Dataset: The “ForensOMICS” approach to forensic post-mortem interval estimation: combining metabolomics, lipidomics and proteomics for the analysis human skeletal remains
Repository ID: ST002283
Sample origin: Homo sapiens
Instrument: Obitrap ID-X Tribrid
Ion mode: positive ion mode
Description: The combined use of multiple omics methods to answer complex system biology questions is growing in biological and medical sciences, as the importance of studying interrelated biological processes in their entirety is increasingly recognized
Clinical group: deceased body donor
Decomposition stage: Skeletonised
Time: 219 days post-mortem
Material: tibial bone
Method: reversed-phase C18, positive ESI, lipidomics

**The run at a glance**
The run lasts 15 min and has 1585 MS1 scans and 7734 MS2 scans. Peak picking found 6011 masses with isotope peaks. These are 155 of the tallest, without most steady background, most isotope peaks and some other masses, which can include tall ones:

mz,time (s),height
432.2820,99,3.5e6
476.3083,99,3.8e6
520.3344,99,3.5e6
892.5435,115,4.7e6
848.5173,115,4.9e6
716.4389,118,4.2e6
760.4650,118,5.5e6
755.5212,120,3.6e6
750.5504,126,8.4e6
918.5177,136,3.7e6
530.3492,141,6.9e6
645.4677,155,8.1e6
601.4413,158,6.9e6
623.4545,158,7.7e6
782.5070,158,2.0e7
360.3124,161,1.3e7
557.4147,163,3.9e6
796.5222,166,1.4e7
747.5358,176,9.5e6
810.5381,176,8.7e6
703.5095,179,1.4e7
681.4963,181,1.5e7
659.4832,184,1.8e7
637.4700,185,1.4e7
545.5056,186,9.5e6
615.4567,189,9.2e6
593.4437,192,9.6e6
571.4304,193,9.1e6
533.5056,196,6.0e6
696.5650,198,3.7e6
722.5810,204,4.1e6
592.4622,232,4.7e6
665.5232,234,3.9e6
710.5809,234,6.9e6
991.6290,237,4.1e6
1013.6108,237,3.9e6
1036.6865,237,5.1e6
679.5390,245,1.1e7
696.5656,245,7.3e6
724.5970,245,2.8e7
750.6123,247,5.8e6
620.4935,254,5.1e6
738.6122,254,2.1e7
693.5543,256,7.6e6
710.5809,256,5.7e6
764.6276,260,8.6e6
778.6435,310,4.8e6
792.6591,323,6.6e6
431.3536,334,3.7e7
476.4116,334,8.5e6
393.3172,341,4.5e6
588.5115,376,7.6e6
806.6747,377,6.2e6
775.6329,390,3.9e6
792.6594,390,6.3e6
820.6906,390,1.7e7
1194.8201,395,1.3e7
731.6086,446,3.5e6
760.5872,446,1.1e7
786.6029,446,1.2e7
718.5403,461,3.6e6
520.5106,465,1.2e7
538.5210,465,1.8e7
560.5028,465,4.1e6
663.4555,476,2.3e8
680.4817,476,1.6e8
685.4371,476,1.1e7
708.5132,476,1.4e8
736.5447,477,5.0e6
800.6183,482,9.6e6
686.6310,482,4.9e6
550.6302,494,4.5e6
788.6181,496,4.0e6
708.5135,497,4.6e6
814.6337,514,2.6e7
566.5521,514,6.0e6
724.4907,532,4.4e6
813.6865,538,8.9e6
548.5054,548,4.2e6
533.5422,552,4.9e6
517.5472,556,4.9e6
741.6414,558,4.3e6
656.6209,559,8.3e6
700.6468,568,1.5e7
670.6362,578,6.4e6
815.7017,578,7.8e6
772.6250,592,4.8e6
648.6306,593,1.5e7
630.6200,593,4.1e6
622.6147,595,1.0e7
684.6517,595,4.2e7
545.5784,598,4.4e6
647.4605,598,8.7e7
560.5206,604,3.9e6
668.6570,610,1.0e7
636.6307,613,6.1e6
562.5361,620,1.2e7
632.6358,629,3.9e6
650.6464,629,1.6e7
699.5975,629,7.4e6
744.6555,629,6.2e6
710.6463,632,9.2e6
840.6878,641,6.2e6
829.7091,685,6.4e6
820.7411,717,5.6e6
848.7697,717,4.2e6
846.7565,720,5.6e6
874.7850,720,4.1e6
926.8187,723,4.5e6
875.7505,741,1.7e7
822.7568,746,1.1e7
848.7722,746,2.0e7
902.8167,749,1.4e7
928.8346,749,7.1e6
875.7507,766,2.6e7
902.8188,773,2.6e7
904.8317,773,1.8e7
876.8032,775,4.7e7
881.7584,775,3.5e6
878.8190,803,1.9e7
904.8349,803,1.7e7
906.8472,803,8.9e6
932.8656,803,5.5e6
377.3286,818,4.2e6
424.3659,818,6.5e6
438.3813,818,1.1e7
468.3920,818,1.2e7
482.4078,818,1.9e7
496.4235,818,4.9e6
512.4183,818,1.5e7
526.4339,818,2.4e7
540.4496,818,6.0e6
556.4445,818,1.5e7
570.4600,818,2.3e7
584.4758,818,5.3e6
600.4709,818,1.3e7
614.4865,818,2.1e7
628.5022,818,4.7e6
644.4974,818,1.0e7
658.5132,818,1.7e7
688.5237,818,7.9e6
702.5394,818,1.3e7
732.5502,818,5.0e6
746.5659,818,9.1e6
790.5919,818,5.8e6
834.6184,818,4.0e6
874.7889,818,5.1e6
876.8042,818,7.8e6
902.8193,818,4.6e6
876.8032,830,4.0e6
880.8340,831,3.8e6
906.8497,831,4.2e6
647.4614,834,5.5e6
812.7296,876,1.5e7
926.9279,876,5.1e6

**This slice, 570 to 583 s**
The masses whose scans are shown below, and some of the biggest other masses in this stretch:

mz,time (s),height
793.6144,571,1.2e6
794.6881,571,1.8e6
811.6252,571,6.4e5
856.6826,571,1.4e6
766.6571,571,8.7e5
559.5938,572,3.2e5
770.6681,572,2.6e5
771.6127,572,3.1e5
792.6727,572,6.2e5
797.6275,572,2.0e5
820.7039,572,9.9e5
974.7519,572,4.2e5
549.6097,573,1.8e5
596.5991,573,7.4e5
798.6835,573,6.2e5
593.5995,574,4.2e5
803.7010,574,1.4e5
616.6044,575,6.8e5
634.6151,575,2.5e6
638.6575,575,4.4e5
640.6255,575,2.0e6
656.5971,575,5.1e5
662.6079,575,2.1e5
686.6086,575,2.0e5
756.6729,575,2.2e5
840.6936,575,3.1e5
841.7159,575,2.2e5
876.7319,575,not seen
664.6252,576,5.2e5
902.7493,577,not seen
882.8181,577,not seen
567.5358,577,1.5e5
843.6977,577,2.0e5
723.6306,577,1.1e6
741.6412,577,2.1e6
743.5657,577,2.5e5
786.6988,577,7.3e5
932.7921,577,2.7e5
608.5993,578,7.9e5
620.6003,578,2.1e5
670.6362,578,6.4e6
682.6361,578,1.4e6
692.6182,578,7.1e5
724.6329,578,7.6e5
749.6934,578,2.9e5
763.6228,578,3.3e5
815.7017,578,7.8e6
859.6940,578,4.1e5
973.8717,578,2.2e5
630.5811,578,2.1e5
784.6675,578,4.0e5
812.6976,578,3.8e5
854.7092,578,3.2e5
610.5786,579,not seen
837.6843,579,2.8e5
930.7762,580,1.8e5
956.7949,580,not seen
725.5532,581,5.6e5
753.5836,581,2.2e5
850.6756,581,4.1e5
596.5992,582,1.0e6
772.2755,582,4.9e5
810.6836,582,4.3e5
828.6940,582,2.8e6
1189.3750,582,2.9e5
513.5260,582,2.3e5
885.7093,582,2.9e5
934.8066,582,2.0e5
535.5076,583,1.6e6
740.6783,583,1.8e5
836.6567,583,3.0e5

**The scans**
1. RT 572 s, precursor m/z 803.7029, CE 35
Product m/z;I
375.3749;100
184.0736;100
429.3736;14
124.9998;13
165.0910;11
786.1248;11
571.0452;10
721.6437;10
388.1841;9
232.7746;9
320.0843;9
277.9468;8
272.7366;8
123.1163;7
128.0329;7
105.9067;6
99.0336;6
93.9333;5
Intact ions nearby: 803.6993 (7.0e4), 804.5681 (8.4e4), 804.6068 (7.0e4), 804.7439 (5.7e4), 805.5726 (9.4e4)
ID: Lipid: SM 41:0;O2 (C46H95N2O6P, [M+H]+).
Fragment ions:
123.1163: C9H15+
124.9998: C2H6O4P+
165.0910: C10H13O2+
184.0736: C5H15NO4P+
429.3736: C29H49O2+

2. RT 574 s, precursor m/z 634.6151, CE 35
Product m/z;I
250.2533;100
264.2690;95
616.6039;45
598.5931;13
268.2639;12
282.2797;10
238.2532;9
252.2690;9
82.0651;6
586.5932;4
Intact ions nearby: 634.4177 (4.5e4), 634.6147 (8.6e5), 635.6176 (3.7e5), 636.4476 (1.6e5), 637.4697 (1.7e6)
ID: [M+H]+ of Cer 41:2;O2, C41H79NO3 (rule-based lipid annotation).
Fragment ions:
82.0651: C5H8N+
238.2532: C16H32N+
250.2533: C17H32N+
252.2690: C17H34N+
264.2690: C18H34N+
268.2639: C17H34NO+
282.2797: C18H36NO+
586.5932: C40H76NO+ (loss of CH4O2)
598.5931: C41H76NO+ (loss of 2 H2O)
616.6039: C41H78NO2+ (loss of H2O)

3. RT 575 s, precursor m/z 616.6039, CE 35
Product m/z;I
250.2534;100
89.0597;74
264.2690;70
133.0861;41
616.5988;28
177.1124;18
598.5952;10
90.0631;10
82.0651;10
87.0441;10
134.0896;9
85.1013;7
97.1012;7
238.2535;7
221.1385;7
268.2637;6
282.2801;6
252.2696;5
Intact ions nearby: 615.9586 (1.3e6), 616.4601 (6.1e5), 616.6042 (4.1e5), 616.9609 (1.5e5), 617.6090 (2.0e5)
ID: Appears at about the same time as scan 2, and the two masses fit one molecule, C41H79NO3, as [M+H]+ there and [M+H-H2O]+ here. A weak lead: Cer 41:2;O2, C41H79NO3, [M+H-H2O]+. A better scan would help confirm this. (p = 0.92) The spectrum may be mixed.
Fragment ions:
82.0651: C5H8N+
85.1013: C6H13+
87.0441: C4H7O2+
97.1012: C7H13+
238.2535: C16H32N+
250.2534: C17H32N+
252.2696: C17H34N+
264.2690: C18H34N+
268.2637: C17H34NO+
282.2801: C18H36NO+
616.5988: C41H78NO2+ (precursor)

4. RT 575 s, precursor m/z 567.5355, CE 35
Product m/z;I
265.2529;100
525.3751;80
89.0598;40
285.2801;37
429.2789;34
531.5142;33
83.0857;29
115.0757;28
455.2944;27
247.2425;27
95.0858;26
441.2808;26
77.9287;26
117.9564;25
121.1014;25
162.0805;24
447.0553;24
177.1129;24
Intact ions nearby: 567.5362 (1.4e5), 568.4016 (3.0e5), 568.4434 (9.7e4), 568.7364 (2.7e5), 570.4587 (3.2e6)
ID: Best ion formula, uncertain: C36H71O4+. (p = 0.64).
Fragment ions:
83.0857: C6H11+
95.0858: C7H11+
115.0757: C6H11O2+
121.1014: C9H13+
247.2425: C18H31+
265.2529: C18H33O+
285.2801: C18H37O2+
531.5142: C36H67O2+ (loss of 2 H2O)

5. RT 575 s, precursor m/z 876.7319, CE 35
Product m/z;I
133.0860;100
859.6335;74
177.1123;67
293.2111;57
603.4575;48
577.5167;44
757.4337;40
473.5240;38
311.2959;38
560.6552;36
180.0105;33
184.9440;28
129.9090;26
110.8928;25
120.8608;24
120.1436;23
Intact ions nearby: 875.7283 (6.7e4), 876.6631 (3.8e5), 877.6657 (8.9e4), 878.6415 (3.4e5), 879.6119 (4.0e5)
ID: Ion formula C53H98NO8+; adduct and structure open. A better scan would help confirm this.

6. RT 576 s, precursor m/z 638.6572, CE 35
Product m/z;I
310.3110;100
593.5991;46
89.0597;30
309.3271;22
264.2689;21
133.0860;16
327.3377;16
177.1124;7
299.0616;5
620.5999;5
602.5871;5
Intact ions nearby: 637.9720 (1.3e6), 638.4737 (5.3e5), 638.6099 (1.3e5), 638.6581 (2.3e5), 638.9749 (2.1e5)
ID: Mass differences fit C2H7N to 593.5991. By mass alone: 89.0597 C4H9O2+. No confident formula. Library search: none. The spectrum may be mixed.

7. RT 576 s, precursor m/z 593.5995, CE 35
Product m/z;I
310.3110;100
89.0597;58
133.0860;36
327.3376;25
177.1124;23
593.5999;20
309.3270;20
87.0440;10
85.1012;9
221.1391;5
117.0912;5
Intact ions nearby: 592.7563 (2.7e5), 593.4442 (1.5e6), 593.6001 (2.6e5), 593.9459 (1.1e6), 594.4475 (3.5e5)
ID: [M+H]+ of C38H76N2O2; a weak lead is CCCCCCCCCCCCCCCCCC(=O)NCCNC(=O)CCCCCCCCCCCCCCCCC or something close to it. (p = 0.64) The spectrum may be mixed.
Fragment ions:
85.1012: C6H13+
87.0440: C4H7O2+
117.0912: C6H13O2+
309.3270: C20H41N2+
310.3110: C20H40NO+
327.3376: C20H43N2O+
593.5999: C38H77N2O2+ (precursor)

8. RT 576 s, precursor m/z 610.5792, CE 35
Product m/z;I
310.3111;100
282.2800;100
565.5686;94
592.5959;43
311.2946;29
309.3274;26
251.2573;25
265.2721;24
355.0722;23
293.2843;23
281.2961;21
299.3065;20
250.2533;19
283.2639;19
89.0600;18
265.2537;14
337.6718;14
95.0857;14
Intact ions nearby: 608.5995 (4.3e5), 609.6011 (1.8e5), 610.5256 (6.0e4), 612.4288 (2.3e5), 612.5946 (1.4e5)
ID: Probably Cer 38:1;O3, C38H75NO4, as [M+H]+.

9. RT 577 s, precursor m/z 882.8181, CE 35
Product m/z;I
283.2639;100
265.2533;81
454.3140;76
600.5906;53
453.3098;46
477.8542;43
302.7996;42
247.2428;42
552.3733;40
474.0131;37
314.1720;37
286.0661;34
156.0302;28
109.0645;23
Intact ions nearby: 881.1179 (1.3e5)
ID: Best ion formula, uncertain: C54H108NO7+. A better scan would help confirm this.

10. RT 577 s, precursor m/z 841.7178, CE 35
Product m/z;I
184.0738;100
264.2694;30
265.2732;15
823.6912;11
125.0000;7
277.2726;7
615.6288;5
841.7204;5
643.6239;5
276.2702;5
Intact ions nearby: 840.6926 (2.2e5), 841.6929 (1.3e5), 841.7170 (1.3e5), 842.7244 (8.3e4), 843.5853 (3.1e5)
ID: [M+H]+ of SM 44:2;O2, C49H97N2O6P (rule-based lipid annotation).
Fragment ions:
125.0000: C2H6O4P+
184.0738: C5H15NO4P+
264.2694: C18H34N+
841.7204: C49H98N2O6P+ (precursor)

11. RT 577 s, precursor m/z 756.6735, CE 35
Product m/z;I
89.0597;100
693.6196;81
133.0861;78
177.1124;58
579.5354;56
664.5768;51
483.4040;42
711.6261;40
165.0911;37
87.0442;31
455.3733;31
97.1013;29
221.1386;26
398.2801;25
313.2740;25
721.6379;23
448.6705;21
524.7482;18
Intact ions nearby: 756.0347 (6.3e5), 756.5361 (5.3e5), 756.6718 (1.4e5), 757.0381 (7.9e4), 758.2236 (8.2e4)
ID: Best ion formula, uncertain: C45H90NO7+. The spectrum may be mixed.
Fragment ions:
87.0442: C4H7O2+
97.1013: C7H13+
165.0911: C10H13O2+
313.2740: C19H37O3+
455.3733: C27H51O5+
483.4040: C29H55O5+
579.5354: C37H71O4+

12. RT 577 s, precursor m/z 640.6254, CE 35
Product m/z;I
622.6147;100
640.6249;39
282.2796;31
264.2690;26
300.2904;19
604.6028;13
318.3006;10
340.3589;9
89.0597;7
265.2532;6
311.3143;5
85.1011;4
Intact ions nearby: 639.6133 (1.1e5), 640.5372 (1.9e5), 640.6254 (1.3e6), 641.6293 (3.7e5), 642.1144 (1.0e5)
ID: Probably Cer 40:0;O3, C40H81NO4, as [M+H]+. (p = 0.75).
Fragment ions:
85.1011: C6H13+
264.2690: C18H34N+
265.2532: C18H33O+
282.2796: C18H36NO+
300.2904: C18H38NO2+
318.3006: C18H40NO3+
340.3589: C22H46NO+
604.6028: C40H78NO2+ (loss of 2 H2O)
622.6147: C40H80NO3+ (loss of H2O)
640.6249: C40H82NO4+ (precursor)

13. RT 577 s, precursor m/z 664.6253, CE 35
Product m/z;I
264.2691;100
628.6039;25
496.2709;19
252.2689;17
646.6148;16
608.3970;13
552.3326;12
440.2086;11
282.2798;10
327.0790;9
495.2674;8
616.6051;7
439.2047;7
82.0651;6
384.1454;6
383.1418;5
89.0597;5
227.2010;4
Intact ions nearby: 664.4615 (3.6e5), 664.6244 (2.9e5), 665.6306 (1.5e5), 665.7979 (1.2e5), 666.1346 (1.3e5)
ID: Likely formula C42H81NO4 ([M+H]+, ion C42H82NO4+). (p = 0.98). Likely class: Fatty Acyls.
Fragment ions:
82.0651: C5H8N+
227.2010: C14H27O2+
252.2689: C17H34N+
264.2691: C18H34N+
282.2798: C18H36NO+
616.6051: C41H78NO2+ (loss of CH4O2)
628.6039: C42H78NO2+ (loss of 2 H2O)
646.6148: C42H80NO3+ (loss of H2O)

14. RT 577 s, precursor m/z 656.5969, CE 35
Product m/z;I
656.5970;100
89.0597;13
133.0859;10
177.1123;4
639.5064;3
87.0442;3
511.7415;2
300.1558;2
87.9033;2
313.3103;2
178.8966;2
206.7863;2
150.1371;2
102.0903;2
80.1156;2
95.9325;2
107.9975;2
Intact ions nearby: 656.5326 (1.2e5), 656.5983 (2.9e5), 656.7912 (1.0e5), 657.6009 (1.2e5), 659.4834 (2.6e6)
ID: Elutes with scan 2, and the two masses fit one molecule, C41H79NO3, as [M+H]+ there and [M+Na]+ here. Probably Cer 41:2;O2, C41H79NO3, as [M+Na]+. This ion alone may not settle the call. (p = 0.89) The spectrum may be mixed.
Fragment ions:
87.0442: C4H7O2+
313.3103: C20H41O2+
656.5970: C41H79NNaO3+ (precursor)

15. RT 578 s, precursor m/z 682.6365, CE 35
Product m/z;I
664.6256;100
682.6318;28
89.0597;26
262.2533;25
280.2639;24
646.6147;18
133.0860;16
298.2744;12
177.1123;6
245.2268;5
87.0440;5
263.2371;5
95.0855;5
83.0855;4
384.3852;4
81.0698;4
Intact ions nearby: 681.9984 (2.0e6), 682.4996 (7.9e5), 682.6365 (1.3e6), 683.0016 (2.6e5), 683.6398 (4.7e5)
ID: Likely formula C42H83NO5 ([M+H]+, ion C42H84NO5+). (p = 0.95) The spectrum may be mixed.
Fragment ions:
81.0698: C6H9+
83.0855: C6H11+
87.0440: C4H7O2+
95.0855: C7H11+
245.2268: C18H29+
262.2533: C18H32N+
263.2371: C18H31O+
280.2639: C18H34NO+
298.2744: C18H36NO2+
384.3852: C24H50NO2+
646.6147: C42H80NO3+ (loss of 2 H2O)
664.6256: C42H82NO4+ (loss of H2O)
682.6318: C42H84NO5+ (precursor)

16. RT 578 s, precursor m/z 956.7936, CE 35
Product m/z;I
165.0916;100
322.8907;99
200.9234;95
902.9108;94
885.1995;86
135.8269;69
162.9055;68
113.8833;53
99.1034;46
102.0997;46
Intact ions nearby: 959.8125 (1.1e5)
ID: A weak lead: HexCer 53:5;O3, C59H107NO9, [M+H-H2O]+. Much of the strong signal is not assigned to this ion.

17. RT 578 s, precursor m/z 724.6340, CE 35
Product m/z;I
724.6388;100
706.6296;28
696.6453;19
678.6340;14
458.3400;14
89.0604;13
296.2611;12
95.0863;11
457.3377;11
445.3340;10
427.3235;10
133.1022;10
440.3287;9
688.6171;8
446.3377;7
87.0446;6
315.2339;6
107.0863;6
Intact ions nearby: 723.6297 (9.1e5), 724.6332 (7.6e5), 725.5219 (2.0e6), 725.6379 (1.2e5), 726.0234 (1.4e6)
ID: By mass alone: 89.0604 C4H9O2+, 87.0446 C4H7O2+. No confident formula. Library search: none.

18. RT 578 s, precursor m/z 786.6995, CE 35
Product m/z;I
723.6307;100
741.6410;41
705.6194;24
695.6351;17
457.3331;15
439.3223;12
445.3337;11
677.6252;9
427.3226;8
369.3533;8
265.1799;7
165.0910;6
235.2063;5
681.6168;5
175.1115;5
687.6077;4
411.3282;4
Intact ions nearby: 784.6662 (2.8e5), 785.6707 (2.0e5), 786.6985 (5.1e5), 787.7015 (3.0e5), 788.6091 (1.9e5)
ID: Likely formula C50H88O5 ([M+NH4]+, ion C50H92NO5+). (p = 0.71).
Fragment ions:
165.0910: C10H13O2+
175.1115: C12H15O+
235.2063: C16H27O+
265.1799: C16H25O3+
369.3533: C27H45+
427.3226: C28H43O3+
677.6252: C47H81O2+
681.6168: C46H81O3+
687.6077: C48H79O2+
695.6351: C47H83O3+ (loss of C3H9NO2)
705.6194: C48H81O3+
723.6307: C48H83O4+
741.6410: C48H85O5+ (loss of C2H7N)

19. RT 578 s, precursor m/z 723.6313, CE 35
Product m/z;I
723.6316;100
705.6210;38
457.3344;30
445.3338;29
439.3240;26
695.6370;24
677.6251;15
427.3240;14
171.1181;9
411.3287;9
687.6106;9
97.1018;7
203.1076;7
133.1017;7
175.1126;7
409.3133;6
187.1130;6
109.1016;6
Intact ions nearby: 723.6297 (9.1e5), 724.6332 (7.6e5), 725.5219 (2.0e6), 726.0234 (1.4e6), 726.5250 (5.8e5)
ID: Comes out with scan 18, which has this ion among its fragments, so it may be a piece formed before the scan. Going by this scan only: Mass differences fit H2O to 705.6210, CO to 695.6370, 2 H2O to 687.6106, CH2O2 to 677.6251. By mass alone: 109.1016 C8H13+, 97.1018 C7H13+. No confident formula. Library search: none.

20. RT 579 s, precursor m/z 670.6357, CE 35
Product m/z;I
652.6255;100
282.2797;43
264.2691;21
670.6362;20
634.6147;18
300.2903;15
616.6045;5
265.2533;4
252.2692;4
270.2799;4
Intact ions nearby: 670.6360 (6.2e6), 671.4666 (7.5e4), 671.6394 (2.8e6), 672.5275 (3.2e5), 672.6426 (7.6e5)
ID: Likely formula C41H83NO5 ([M+H]+, ion C41H84NO5+). (p = 0.99).
Fragment ions:
252.2692: C17H34N+
264.2691: C18H34N+
265.2533: C18H33O+
270.2799: C17H36NO+
282.2797: C18H36NO+
300.2903: C18H38NO2+
616.6045: C41H78NO2+ (loss of 3 H2O)
634.6147: C41H80NO3+ (loss of 2 H2O)
652.6255: C41H82NO4+ (loss of H2O)
670.6362: C41H84NO5+ (precursor)

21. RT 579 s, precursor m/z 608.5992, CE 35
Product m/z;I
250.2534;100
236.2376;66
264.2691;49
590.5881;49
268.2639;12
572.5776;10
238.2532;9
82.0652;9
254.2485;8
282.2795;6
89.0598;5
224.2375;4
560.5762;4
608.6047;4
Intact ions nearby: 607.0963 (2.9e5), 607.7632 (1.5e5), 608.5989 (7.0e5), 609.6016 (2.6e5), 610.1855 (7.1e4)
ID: Lipid: Cer 39:1;O2 (C39H77NO3, [M+H]+).
Fragment ions:
82.0652: C5H8N+
224.2375: C15H30N+
236.2376: C16H30N+
238.2532: C16H32N+
250.2534: C17H32N+
254.2485: C16H32NO+
264.2691: C18H34N+
268.2639: C17H34NO+
282.2795: C18H36NO+
560.5762: C38H74NO+ (loss of CH4O2)
572.5776: C39H74NO+ (loss of 2 H2O)
590.5881: C39H76NO2+ (loss of H2O)
608.6047: C39H78NO3+ (precursor)

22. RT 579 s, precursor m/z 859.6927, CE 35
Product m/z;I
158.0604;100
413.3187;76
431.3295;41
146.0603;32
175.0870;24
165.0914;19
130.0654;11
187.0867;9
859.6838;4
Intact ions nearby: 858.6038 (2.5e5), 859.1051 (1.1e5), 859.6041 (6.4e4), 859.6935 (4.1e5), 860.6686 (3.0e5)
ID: By mass alone: 165.0914 C10H13O2+, 130.0654 C9H8N+. No confident formula. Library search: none.

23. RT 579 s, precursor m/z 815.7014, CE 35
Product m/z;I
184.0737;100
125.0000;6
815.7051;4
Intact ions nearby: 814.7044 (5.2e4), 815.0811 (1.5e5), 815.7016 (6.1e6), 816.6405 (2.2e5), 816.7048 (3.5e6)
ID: Likely formula C47H95N2O6P ([M+H]+, ion C47H96N2O6P+). (p = 0.91). Likely class: Sphingolipids.
Fragment ions:
125.0000: C2H6O4P+
184.0737: C5H15NO4P+
815.7051: C47H96N2O6P+ (precursor)

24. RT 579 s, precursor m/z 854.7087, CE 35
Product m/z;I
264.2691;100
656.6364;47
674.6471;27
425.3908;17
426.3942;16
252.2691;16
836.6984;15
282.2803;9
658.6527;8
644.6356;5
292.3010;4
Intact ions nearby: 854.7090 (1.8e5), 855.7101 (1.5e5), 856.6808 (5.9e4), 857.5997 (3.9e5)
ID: Probably HexCer 44:2;O3, C50H95NO9, as [M+H]+. (p = 0.86).
Fragment ions:
252.2691: C17H34N+
264.2691: C18H34N+
282.2803: C18H36NO+
292.3010: C20H38N+
426.3942: C26H52NO3+
644.6356: C43H82NO2+
656.6364: C44H82NO2+
658.6527: C44H84NO2+
674.6471: C44H84NO3+
836.6984: C50H94NO8+ (loss of H2O)

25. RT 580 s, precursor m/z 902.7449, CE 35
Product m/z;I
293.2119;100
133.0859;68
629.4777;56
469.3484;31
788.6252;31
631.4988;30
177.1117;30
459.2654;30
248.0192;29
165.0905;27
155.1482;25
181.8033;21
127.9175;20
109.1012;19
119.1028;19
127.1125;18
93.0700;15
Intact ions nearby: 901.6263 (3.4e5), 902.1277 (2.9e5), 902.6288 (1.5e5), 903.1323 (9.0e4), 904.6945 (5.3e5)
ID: Ion formula C55H100NO8+; adduct and structure open. (p = 0.96). Likely class: Glycerolipids. A better scan would help confirm this.
Fragment ions:
93.0700: C7H9+
109.1012: C8H13+
127.1125: C8H15O+
165.0905: C10H13O2+
248.0192: C11H6NO6+
293.2119: C18H29O3+
469.3484: C34H45O+
629.4777: C39H65O6+

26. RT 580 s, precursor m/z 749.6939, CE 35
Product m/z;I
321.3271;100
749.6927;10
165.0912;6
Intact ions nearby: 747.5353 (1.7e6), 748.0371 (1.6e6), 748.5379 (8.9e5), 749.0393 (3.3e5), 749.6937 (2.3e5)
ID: Ranked ion formulas (unconfirmed): C50H89N2O2+ 0.47. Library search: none.

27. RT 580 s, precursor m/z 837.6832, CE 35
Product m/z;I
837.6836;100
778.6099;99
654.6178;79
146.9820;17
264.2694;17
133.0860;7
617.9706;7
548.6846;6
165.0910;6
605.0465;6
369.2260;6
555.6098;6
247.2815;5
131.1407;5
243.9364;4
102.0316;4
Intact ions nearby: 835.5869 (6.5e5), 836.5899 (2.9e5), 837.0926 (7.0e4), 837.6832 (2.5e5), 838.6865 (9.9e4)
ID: Appears at about the same time as scan 23, and the two masses fit one molecule, C47H95N2O6P, as [M+H]+ there and [M+Na]+ here. Probably SM 42:1;O2, C47H95N2O6P, as [M+Na]+. (p = 0.83).
Fragment ions:
146.9820: C2H5NaO4P+
165.0910: C10H13O2+
264.2694: C18H34N+
778.6099: C44H86NNaO6P+ (loss of C3H9N)
837.6836: C47H95N2NaO6P+ (precursor)

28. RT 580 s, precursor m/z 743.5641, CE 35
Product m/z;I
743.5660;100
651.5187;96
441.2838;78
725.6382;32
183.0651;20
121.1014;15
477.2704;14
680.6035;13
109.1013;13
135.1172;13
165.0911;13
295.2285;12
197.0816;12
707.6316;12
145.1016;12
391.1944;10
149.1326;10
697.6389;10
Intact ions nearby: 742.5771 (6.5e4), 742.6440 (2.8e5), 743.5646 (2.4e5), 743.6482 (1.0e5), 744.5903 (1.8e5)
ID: By mass alone: 149.1326 C11H17+, 145.1016 C11H13+, 135.1172 C10H15+, 121.1014 C9H13+, 109.1013 C8H13+. No confident formula. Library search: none.

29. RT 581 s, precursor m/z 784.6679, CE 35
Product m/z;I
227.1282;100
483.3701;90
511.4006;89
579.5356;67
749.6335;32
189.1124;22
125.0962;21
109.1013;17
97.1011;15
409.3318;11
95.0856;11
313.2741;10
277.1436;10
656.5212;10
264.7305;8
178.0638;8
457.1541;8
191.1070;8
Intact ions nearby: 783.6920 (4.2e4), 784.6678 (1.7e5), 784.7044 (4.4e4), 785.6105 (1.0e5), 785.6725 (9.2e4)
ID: Best ion formula, uncertain: C46H90NO8+.
Fragment ions:
95.0856: C7H11+
97.1011: C7H13+
109.1013: C8H13+
125.0962: C8H13O+
189.1124: C9H17O4+
191.1070: C12H15O2+
227.1282: C12H19O4+
277.1436: C16H21O4+
313.2741: C19H37O3+
409.3318: C25H45O4+
483.3701: C28H51O6+
511.4006: C30H55O6+
579.5356: C37H71O4+

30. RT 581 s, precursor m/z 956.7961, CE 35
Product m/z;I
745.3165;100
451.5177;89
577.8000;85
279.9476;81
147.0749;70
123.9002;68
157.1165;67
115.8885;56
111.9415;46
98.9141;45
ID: Best ion formula, uncertain: C59H106NO8+. A better scan would help confirm this. Much of the strong signal is not assigned to this ion.

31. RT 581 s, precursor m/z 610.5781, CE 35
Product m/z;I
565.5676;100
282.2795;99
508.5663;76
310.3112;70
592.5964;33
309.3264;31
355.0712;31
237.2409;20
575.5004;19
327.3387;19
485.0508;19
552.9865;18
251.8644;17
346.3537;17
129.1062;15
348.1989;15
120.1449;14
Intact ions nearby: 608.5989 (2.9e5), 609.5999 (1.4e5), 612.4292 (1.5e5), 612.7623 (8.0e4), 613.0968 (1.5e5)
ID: Best ion formula, uncertain: C38H76NO4+. Much of the strong signal is not assigned to this ion.

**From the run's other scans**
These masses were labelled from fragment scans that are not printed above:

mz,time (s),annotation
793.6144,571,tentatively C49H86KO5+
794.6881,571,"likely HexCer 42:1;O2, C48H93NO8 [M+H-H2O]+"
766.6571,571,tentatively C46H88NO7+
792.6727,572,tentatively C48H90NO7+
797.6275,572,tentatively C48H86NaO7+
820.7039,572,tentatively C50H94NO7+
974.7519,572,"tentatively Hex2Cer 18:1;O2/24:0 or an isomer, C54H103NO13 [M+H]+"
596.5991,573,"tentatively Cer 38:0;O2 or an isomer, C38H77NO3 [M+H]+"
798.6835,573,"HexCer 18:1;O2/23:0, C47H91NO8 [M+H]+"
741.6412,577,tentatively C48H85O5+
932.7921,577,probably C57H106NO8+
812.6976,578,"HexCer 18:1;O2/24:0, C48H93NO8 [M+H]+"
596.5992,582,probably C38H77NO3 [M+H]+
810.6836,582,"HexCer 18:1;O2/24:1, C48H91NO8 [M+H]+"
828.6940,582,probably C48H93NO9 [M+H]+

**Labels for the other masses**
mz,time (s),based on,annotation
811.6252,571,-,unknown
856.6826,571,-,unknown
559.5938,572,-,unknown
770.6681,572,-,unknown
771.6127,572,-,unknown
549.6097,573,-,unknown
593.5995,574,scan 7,"tentatively CCCCCCCCCCCCCCCCCC(=O)NCCNC(=O)CCCCCCCCCCCCCCCCC or an isomer, C38H76N2O2 [M+H]+ (the spectrum may be mixed), usually a lab contaminant"
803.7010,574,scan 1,"SM 41:0;O2, C46H95N2O6P [M+H]+"
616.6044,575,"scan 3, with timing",probably [M+H-H2O]+ of the molecule that gives 634.6151 (Cer 41:2;O2)
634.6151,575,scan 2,"Cer 41:2;O2, C41H79NO3 [M+H]+"
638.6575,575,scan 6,unknown
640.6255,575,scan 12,"likely Cer 40:0;O3, C40H81NO4 [M+H]+"
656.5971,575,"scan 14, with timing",probably [M+Na]+ of the molecule that gives 634.6151 (Cer 41:2;O2)
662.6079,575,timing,probably [M+Na]+ of the molecule that gives 640.6255 (likely Cer 40:0;O3)
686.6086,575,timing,probably [M+Na]+ of the molecule that gives 664.6252 (C42H81NO4)
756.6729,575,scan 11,tentatively C45H90NO7+ (the spectrum may be mixed)
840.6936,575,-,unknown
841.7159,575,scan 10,"SM 44:2;O2, C49H97N2O6P [M+H]+"
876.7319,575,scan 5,"probably C53H98NO8+ (not in the survey scan, so doubtful)"
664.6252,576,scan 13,probably C42H81NO4 [M+H]+
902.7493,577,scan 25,"probably C55H100NO8+ (not in the survey scan, so doubtful)"
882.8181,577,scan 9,"tentatively C54H108NO7+ (not in the survey scan, so doubtful)"
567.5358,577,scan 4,tentatively C36H71O4+
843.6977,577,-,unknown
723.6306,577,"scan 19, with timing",probably an in-source fragment of the molecule that gives 786.6988 (C50H88O5)
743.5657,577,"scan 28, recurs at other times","unknown (perhaps background, or a peak's tail)"
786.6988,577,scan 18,probably C50H88O5 [M+NH4]+
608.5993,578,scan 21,"Cer 39:1;O2, C39H77NO3 [M+H]+"
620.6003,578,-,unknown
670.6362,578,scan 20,probably C41H83NO5 [M+H]+
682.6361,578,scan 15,probably C42H83NO5 [M+H]+ (the spectrum may be mixed)
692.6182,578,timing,probably [M+Na]+ of the molecule that gives 670.6362 (C41H83NO5)
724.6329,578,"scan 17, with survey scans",probably an isotope peak of 723.6306
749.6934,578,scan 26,unknown
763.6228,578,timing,probably [M+Na]+ of the molecule that gives 741.6412 (tentatively C48H84O5)
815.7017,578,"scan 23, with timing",probably [M+H]+ of the molecule that gives 837.6843 (likely SM 42:1;O2)
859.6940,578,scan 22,unknown
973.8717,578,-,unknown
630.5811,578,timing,probably [M+Na]+ of the molecule that gives 608.5993 (Cer 39:1;O2)
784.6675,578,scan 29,tentatively C46H90NO8+
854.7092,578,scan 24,"likely HexCer 44:2;O3, C50H95NO9 [M+H]+"
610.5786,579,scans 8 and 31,"likely Cer 38:1;O3, C38H75NO4 [M+H]+ (not in the survey scan, so doubtful)"
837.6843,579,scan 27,"likely SM 42:1;O2, C47H95N2O6P [M+Na]+"
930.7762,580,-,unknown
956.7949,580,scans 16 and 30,"tentatively HexCer 53:5;O3, C59H107NO9 [M+H-H2O]+ (the spectrum may be mixed) (not in the survey scan, so doubtful)"
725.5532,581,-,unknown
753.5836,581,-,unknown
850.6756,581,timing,probably [M+Na]+ of the molecule that gives 828.6940 (C48H93NO9)
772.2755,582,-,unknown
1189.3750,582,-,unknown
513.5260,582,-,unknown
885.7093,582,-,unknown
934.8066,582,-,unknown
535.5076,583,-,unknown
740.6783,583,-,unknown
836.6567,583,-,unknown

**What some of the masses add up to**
- At 575 s, 3 masses probably come from one molecule, Cer 41:2;O2 (C41H79NO3): 634.6151 [M+H]+, 656.5971 [M+Na]+ and 616.6044 [M+H-H2O]+.
- At 575 s, 2 masses probably come from one molecule, likely Cer 40:0;O3 (C40H81NO4): 640.6255 [M+H]+ and 662.6079 [M+Na]+.
- At 576 s, 2 masses probably come from one molecule, C42H81NO4: 664.6252 [M+H]+ and 686.6086 [M+Na]+.
- At 577 s, 2 masses probably come from one molecule, C50H88O5: 786.6988 [M+NH4]+ and 723.6306 fragment.
- At 577 s, 2 masses probably come from one molecule, C48H84O5: 741.6412 [M+H]+ and 763.6228 [M+Na]+.
- At 578 s, 2 masses probably come from one molecule, Cer 39:1;O2 (C39H77NO3): 608.5993 [M+H]+ and 630.5811 [M+Na]+.
- At 578 s, 2 masses probably come from one molecule, C41H83NO5: 670.6362 [M+H]+ and 692.6182 [M+Na]+.
- At 579 s, 2 masses probably come from one molecule, likely SM 42:1;O2 (C47H95N2O6P): 837.6843 [M+Na]+ and 815.7017 [M+H]+.
- At 582 s, 2 masses probably come from one molecule, C48H93NO9: 828.6940 [M+H]+ and 850.6756 [M+Na]+.